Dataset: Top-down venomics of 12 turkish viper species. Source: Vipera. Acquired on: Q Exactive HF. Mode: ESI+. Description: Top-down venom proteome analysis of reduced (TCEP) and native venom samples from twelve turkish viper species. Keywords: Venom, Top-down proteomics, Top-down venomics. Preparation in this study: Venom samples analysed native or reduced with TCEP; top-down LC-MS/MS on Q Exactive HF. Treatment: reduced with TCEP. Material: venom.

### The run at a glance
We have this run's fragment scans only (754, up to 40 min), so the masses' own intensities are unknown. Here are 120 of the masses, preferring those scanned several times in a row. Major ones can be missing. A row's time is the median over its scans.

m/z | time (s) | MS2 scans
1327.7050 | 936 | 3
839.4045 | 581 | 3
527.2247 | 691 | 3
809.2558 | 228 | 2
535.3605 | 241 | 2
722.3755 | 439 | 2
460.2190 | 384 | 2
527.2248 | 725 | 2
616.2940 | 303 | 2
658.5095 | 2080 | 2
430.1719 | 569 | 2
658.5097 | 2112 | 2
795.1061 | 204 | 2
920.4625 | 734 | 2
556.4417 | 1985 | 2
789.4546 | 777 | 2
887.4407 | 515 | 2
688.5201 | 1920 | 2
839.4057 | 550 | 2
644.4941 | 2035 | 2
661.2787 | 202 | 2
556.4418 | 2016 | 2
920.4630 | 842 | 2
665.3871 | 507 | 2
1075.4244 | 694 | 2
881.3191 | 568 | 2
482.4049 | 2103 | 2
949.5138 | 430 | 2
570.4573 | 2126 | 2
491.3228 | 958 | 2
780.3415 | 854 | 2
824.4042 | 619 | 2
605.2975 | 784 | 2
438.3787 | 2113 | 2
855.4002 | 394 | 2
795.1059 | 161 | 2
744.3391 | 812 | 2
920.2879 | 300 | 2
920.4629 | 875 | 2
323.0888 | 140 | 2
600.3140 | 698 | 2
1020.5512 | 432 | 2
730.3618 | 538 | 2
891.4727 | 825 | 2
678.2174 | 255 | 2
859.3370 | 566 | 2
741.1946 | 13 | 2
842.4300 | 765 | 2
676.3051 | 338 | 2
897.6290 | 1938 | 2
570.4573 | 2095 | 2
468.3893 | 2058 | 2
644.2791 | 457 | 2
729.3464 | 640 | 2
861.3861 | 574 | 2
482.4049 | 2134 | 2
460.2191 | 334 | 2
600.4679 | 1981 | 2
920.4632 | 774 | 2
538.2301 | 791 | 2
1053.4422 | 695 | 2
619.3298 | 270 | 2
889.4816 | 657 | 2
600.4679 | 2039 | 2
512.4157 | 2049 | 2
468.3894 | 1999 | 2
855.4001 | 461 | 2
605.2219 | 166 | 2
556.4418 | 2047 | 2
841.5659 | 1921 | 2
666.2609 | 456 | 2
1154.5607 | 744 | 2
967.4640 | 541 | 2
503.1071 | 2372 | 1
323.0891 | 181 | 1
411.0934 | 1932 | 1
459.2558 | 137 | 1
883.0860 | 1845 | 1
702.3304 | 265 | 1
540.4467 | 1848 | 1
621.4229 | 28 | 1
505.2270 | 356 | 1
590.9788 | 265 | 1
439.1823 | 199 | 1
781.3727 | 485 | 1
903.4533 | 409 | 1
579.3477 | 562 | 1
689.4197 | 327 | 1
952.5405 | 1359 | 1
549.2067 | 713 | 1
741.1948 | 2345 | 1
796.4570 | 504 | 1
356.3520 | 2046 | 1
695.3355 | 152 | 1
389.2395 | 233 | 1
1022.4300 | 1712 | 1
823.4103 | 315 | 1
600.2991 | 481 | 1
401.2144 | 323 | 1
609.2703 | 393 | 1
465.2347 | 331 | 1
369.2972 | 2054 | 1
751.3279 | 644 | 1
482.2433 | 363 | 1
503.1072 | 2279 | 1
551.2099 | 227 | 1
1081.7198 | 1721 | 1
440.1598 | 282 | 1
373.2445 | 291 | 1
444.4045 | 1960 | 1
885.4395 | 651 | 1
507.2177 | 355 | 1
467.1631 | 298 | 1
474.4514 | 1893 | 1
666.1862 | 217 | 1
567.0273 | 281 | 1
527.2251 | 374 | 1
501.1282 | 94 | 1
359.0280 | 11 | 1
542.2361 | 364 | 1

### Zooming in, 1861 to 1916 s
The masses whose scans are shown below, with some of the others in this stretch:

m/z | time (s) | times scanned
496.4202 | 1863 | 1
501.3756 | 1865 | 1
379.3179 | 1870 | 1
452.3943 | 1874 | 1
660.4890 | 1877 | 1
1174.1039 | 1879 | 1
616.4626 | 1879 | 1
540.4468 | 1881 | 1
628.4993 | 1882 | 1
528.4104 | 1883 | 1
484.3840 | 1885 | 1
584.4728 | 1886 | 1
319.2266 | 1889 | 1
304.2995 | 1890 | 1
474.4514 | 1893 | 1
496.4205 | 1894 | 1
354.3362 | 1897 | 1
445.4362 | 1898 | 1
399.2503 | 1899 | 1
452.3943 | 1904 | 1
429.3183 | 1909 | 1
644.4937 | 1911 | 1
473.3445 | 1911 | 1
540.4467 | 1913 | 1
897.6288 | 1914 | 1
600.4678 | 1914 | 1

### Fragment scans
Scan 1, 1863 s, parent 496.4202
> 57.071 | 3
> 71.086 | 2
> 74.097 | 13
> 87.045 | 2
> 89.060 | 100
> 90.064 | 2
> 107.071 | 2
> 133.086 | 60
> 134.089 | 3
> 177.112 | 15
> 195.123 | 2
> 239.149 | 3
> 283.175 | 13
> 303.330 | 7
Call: Ion C26H58NO7+, likely [M+NH4]+ of C26H54O7; structure open. Estimated probability 0.90.
Peak assignments: 283.175 C12H27O7+

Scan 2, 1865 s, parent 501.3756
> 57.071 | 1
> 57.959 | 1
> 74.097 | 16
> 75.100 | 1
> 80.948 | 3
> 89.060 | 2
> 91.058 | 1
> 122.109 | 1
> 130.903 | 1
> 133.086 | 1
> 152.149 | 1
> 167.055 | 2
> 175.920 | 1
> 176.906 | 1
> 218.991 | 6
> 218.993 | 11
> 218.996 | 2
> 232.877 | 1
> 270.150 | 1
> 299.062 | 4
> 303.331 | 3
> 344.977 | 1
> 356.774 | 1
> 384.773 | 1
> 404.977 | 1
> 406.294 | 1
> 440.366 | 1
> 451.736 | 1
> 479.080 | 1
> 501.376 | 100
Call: Appears at about the same time as scan 1, and together they fit one molecule, C26H54O7, as [M+NH4]+ there and [M+Na]+ here. So this ion is probably C26H54NaO7+.

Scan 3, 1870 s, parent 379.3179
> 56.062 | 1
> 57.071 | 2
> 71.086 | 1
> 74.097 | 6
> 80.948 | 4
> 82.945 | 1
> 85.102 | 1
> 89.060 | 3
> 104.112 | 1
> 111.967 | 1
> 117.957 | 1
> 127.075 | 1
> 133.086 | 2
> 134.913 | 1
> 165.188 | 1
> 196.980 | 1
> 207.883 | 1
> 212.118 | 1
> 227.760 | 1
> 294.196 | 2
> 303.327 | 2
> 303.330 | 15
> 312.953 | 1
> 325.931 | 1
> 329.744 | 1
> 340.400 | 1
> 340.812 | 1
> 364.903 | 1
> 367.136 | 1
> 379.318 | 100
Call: Fragments with one fitting formula: 133.086 C6H13O3+, 127.075 C7H11O2+, 89.060 C4H9O2+, 85.102 C6H13+.

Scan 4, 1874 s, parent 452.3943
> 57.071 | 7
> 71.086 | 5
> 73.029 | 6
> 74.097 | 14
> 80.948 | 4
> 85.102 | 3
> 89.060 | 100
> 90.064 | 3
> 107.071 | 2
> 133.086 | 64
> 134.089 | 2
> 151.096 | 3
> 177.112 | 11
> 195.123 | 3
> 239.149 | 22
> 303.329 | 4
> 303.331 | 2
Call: Tentatively CCCCCCCCCCCCCCOCCOCCOCCOCCOCCO or a related isomer (C24H50O6, [M+NH4]+). Estimated probability 0.53.
Peak assignments: 57.071 C4H9+; 71.086 C5H11+; 73.029 C3H5O2+; 239.149 C10H23O6+

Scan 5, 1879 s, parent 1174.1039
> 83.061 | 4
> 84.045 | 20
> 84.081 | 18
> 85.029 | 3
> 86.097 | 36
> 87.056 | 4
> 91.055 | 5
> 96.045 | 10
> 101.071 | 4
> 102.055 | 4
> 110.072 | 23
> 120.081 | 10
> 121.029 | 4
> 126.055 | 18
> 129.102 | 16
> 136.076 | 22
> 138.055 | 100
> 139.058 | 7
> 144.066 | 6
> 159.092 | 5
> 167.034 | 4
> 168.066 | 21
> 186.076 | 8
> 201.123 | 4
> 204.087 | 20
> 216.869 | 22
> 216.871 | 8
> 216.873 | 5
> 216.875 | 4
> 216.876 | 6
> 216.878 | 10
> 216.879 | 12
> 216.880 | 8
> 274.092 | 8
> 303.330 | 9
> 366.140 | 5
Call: Fragments with one fitting formula: 168.066 C8H10NO3+, 159.092 C10H11N2+, 144.066 C6H10NO3+, 138.055 C7H8NO2+, 136.076 C8H10NO+, 126.055 C6H8NO2+, 120.081 C8H10N+, 110.072 C5H8N3+, 96.045 C5H6NO+.

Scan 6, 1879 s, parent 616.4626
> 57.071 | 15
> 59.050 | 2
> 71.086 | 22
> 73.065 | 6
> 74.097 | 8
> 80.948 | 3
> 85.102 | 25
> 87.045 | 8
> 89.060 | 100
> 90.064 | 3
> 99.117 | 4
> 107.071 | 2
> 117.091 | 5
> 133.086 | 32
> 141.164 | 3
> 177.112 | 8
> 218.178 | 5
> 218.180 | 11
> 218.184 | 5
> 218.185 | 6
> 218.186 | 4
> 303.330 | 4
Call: Ion C30H66NO11+, likely [M+NH4]+ of C30H62O11; structure open. Estimated probability 0.97.
Structure candidates for C30H62O11 [M+NH4]+, most likely first: CCCCCCCCCCOCCOCCOCCOCCOCCOCCOCCOCCOCCOCCO (0.46); not listed (0.54)
Peak assignments: 57.071 C4H9+; 71.086 C5H11+; 73.065 C4H9O+; 85.102 C6H13+; 87.045 C4H7O2+; 89.060 C4H9O2+; 117.091 C6H13O2+; 133.086 C6H13O3+; 177.112 C8H17O4+

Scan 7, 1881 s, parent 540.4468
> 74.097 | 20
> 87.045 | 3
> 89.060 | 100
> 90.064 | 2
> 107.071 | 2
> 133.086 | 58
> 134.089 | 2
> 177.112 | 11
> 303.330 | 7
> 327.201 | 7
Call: The ion is C28H62NO8+. Estimated probability 0.94.
Peak assignments: 327.201 C14H31O8+

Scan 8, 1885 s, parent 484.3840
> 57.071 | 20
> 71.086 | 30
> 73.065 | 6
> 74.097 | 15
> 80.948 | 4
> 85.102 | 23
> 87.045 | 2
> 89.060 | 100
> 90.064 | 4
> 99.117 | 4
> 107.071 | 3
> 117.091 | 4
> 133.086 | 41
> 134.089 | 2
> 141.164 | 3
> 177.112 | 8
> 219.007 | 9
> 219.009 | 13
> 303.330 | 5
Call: Tentatively CCCCCCCCCCOCCOCCOCCOCCOCCOCCOCCO or a related isomer (C24H50O8, [M+NH4]+). Estimated probability 0.64.
Peak assignments: 57.071 C4H9+; 71.086 C5H11+; 73.065 C4H9O+; 85.102 C6H13+; 89.060 C4H9O2+; 117.091 C6H13O2+; 133.086 C6H13O3+; 177.112 C8H17O4+

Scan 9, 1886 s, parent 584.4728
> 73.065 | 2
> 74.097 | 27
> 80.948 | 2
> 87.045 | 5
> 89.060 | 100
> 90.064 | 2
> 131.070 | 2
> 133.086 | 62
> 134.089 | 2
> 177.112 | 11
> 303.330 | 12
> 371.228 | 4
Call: The ion is C30H66NO9+. Estimated probability 0.97. Likely class: Organooxygen compounds.
Peak assignments: 87.045 C4H7O2+; 89.060 C4H9O2+; 133.086 C6H13O3+; 177.112 C8H17O4+

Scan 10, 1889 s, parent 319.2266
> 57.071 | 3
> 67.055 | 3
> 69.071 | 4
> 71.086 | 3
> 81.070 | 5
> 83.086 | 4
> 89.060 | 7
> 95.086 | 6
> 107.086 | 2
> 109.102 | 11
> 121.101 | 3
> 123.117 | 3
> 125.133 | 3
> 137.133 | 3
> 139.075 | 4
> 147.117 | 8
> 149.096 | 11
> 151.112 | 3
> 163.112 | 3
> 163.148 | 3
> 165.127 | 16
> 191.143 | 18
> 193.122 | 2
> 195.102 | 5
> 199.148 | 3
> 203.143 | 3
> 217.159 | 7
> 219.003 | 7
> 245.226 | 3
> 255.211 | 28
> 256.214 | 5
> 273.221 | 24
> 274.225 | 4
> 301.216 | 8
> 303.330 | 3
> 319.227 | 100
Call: Ion C20H31O3+, likely [M+H]+ of C20H30O3; structure open. Estimated probability 0.92.
Peak assignments: 57.071 C4H9+; 67.055 C5H7+; 69.071 C5H9+; 71.086 C5H11+; 81.070 C6H9+; 83.086 C6H11+; 95.086 C7H11+; 107.086 C8H11+; 109.102 C8H13+; 121.101 C9H13+; 123.117 C9H15+; 125.133 C9H17+; 137.133 C10H17+; 139.075 C8H11O2+; 147.117 C11H15+; 149.096 C10H13O+; 151.112 C10H15O+; 163.112 C11H15O+; 163.148 C12H19+; 165.127 C11H17O+; 191.143 C13H19O+; 193.122 C12H17O2+; 195.102 C11H15O3+; 199.148 C15H19+; 203.143 C14H19O+; 217.159 C15H21O+; 245.226 C18H29+ (loss of C2H2O3); 255.211 C19H27+ (loss of CH2O2 + H2O); 273.221 C19H29O+ (loss of CH2O2); 301.216 C20H29O2+ (loss of H2O); 319.227 precursor

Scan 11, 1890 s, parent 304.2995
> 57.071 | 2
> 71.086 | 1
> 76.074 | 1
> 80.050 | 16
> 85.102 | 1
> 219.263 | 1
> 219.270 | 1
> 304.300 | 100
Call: Cetylpyridinium, CCCCCCCCCCCCCCCC[n+]1ccccc1 or a close isomer (C21H38N, [M]+). Estimated probability 0.98.
Peak assignments: 57.071 C4H9+; 71.086 C5H11+; 80.050 C5H6N+; 304.300 precursor

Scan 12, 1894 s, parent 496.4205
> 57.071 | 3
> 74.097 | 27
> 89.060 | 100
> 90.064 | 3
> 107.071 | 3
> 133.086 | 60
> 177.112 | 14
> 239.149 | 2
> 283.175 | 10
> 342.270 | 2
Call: The ion is C26H58NO7+. Estimated probability 0.96.
Peak assignments: 283.175 C12H27O7+

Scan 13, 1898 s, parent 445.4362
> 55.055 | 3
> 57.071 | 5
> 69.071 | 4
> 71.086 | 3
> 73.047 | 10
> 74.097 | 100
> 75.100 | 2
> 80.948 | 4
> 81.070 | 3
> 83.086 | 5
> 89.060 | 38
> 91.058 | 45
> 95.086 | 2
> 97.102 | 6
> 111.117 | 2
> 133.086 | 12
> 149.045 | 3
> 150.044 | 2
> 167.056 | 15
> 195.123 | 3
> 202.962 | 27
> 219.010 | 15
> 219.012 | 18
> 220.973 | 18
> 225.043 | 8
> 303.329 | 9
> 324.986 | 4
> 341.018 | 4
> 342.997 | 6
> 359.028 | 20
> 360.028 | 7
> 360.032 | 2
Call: Fragments with one fitting formula: 133.086 C6H13O3+, 97.102 C7H13+, 89.060 C4H9O2+.

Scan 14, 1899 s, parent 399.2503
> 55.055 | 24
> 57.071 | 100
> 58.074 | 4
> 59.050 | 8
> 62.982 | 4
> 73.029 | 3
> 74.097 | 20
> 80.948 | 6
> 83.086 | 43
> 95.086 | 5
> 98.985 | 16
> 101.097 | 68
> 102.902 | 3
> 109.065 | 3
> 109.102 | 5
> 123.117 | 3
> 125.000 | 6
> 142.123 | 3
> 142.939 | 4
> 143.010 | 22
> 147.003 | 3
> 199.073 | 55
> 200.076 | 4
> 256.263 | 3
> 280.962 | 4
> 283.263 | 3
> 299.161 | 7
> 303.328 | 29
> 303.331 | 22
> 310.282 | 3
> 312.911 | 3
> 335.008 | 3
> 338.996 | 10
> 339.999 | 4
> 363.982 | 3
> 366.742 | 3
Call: C18H39O7P, seen as [M+H]+; assigned to Tri(butoxyethyl)phosphate, CCCCOCCOP(=O)(OCCOCCCC)OCCOCCCC. Estimated probability 0.92.
Structure candidates for C18H39O7P [M+H]+, most likely first: Tri(butoxyethyl)phosphate, CCCCOCCOP(=O)(OCCOCCCC)OCCOCCCC (0.92); not listed (0.08)
Peak assignments: 55.055 C4H7+; 57.071 C4H9+ (piece *CCCC); 59.050 C3H7O+; 83.086 C6H11+; 95.086 C7H11+; 98.985 H4O4P+; 101.097 C6H13O+ (piece *CCOCCCC); 109.102 C8H13+; 125.000 C2H6O4P+; 143.010 C2H8O5P+; 199.073 C6H16O5P+; 299.161 C12H28O6P+ (piece *OP(=O)(OCCOCCCC)OCCOCCCC)

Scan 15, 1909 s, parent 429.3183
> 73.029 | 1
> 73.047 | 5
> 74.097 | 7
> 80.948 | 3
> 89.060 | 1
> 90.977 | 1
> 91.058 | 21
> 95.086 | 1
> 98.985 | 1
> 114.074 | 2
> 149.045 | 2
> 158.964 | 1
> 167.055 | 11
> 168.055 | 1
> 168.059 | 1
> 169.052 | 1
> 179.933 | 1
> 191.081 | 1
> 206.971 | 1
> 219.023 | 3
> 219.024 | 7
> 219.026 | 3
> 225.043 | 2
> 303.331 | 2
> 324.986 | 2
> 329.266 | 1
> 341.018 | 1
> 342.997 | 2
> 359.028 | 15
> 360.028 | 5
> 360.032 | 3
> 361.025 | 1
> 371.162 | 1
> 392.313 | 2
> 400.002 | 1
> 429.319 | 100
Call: Likely siloxane background ion. Estimated probability 0.95.

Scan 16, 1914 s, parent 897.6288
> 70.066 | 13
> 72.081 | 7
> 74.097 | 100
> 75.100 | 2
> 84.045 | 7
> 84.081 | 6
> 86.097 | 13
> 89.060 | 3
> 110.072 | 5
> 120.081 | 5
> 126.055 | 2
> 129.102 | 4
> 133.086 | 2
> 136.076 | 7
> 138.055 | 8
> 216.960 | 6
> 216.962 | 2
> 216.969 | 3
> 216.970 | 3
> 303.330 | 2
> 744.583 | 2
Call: Fragments with one fitting formula: 138.055 C7H8NO2+, 136.076 C8H10NO+, 120.081 C8H10N+.

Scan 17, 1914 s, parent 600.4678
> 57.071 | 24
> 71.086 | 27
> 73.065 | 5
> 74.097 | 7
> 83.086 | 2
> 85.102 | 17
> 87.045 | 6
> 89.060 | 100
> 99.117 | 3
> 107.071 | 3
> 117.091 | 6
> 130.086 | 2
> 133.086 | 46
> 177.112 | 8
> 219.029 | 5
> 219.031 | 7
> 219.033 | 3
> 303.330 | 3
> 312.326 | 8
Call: The ion is C30H66NO10+. Estimated probability 1.00. Likely class: Organooxygen compounds.
Peak assignments: 57.071 C4H9+; 71.086 C5H11+; 73.065 C4H9O+; 85.102 C6H13+; 87.045 C4H7O2+; 89.060 C4H9O2+; 117.091 C6H13O2+; 133.086 C6H13O3+; 177.112 C8H17O4+; 312.326 C20H42NO+

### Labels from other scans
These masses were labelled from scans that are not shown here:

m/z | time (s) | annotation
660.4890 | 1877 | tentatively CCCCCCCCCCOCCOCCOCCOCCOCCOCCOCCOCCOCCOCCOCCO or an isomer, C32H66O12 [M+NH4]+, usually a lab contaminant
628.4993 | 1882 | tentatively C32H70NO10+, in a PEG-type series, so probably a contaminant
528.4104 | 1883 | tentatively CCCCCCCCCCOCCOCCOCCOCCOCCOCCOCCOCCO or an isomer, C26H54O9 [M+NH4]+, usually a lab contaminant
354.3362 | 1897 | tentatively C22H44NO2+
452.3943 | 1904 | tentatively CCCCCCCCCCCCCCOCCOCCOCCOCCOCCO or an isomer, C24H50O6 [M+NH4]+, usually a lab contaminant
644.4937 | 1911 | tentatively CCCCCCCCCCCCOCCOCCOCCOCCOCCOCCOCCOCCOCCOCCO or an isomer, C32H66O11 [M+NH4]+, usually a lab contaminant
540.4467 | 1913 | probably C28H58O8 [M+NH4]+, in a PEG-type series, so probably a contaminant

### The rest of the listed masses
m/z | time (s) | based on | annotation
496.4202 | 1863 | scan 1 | probably C26H54O7 [M+NH4]+, in a PEG-type series, so probably a contaminant
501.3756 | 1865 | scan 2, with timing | probably [M+Na]+ of the molecule that gives 496.4202 (C26H54O7), in a PEG-type series, so probably a contaminant
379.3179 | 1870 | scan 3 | unknown
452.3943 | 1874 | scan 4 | tentatively CCCCCCCCCCCCCCOCCOCCOCCOCCOCCO or an isomer, C24H50O6 [M+NH4]+, usually a lab contaminant
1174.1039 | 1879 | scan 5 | unknown
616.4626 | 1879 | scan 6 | probably C30H62O11 [M+NH4]+
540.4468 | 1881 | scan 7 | C28H62NO8+, in a PEG-type series, so probably a contaminant
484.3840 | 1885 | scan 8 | tentatively CCCCCCCCCCOCCOCCOCCOCCOCCOCCOCCO or an isomer, C24H50O8 [M+NH4]+, usually a lab contaminant
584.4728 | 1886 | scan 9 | C30H66NO9+, in a PEG-type series, so probably a contaminant
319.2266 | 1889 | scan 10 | probably C20H30O3 [M+H]+
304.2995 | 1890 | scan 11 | Cetylpyridinium or an isomer, C21H38N [M]+, usually a lab contaminant
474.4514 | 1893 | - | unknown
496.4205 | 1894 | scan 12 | C26H58NO7+, in a PEG-type series, so probably a contaminant
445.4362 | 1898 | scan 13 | unknown
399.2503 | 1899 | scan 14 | Tri(butoxyethyl)phosphate, C18H39O7P [M+H]+, usually a lab contaminant
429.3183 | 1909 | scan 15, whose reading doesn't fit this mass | unknown
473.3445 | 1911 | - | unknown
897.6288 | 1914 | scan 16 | unknown
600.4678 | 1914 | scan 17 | C30H66NO10+, in a PEG-type series, so probably a contaminant

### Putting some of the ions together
- At 1863 s, 2 masses probably come from one molecule, C26H54O7, in a PEG-type series, so probably a contaminant: 496.4202 [M+NH4]+ and 501.3756 [M+Na]+.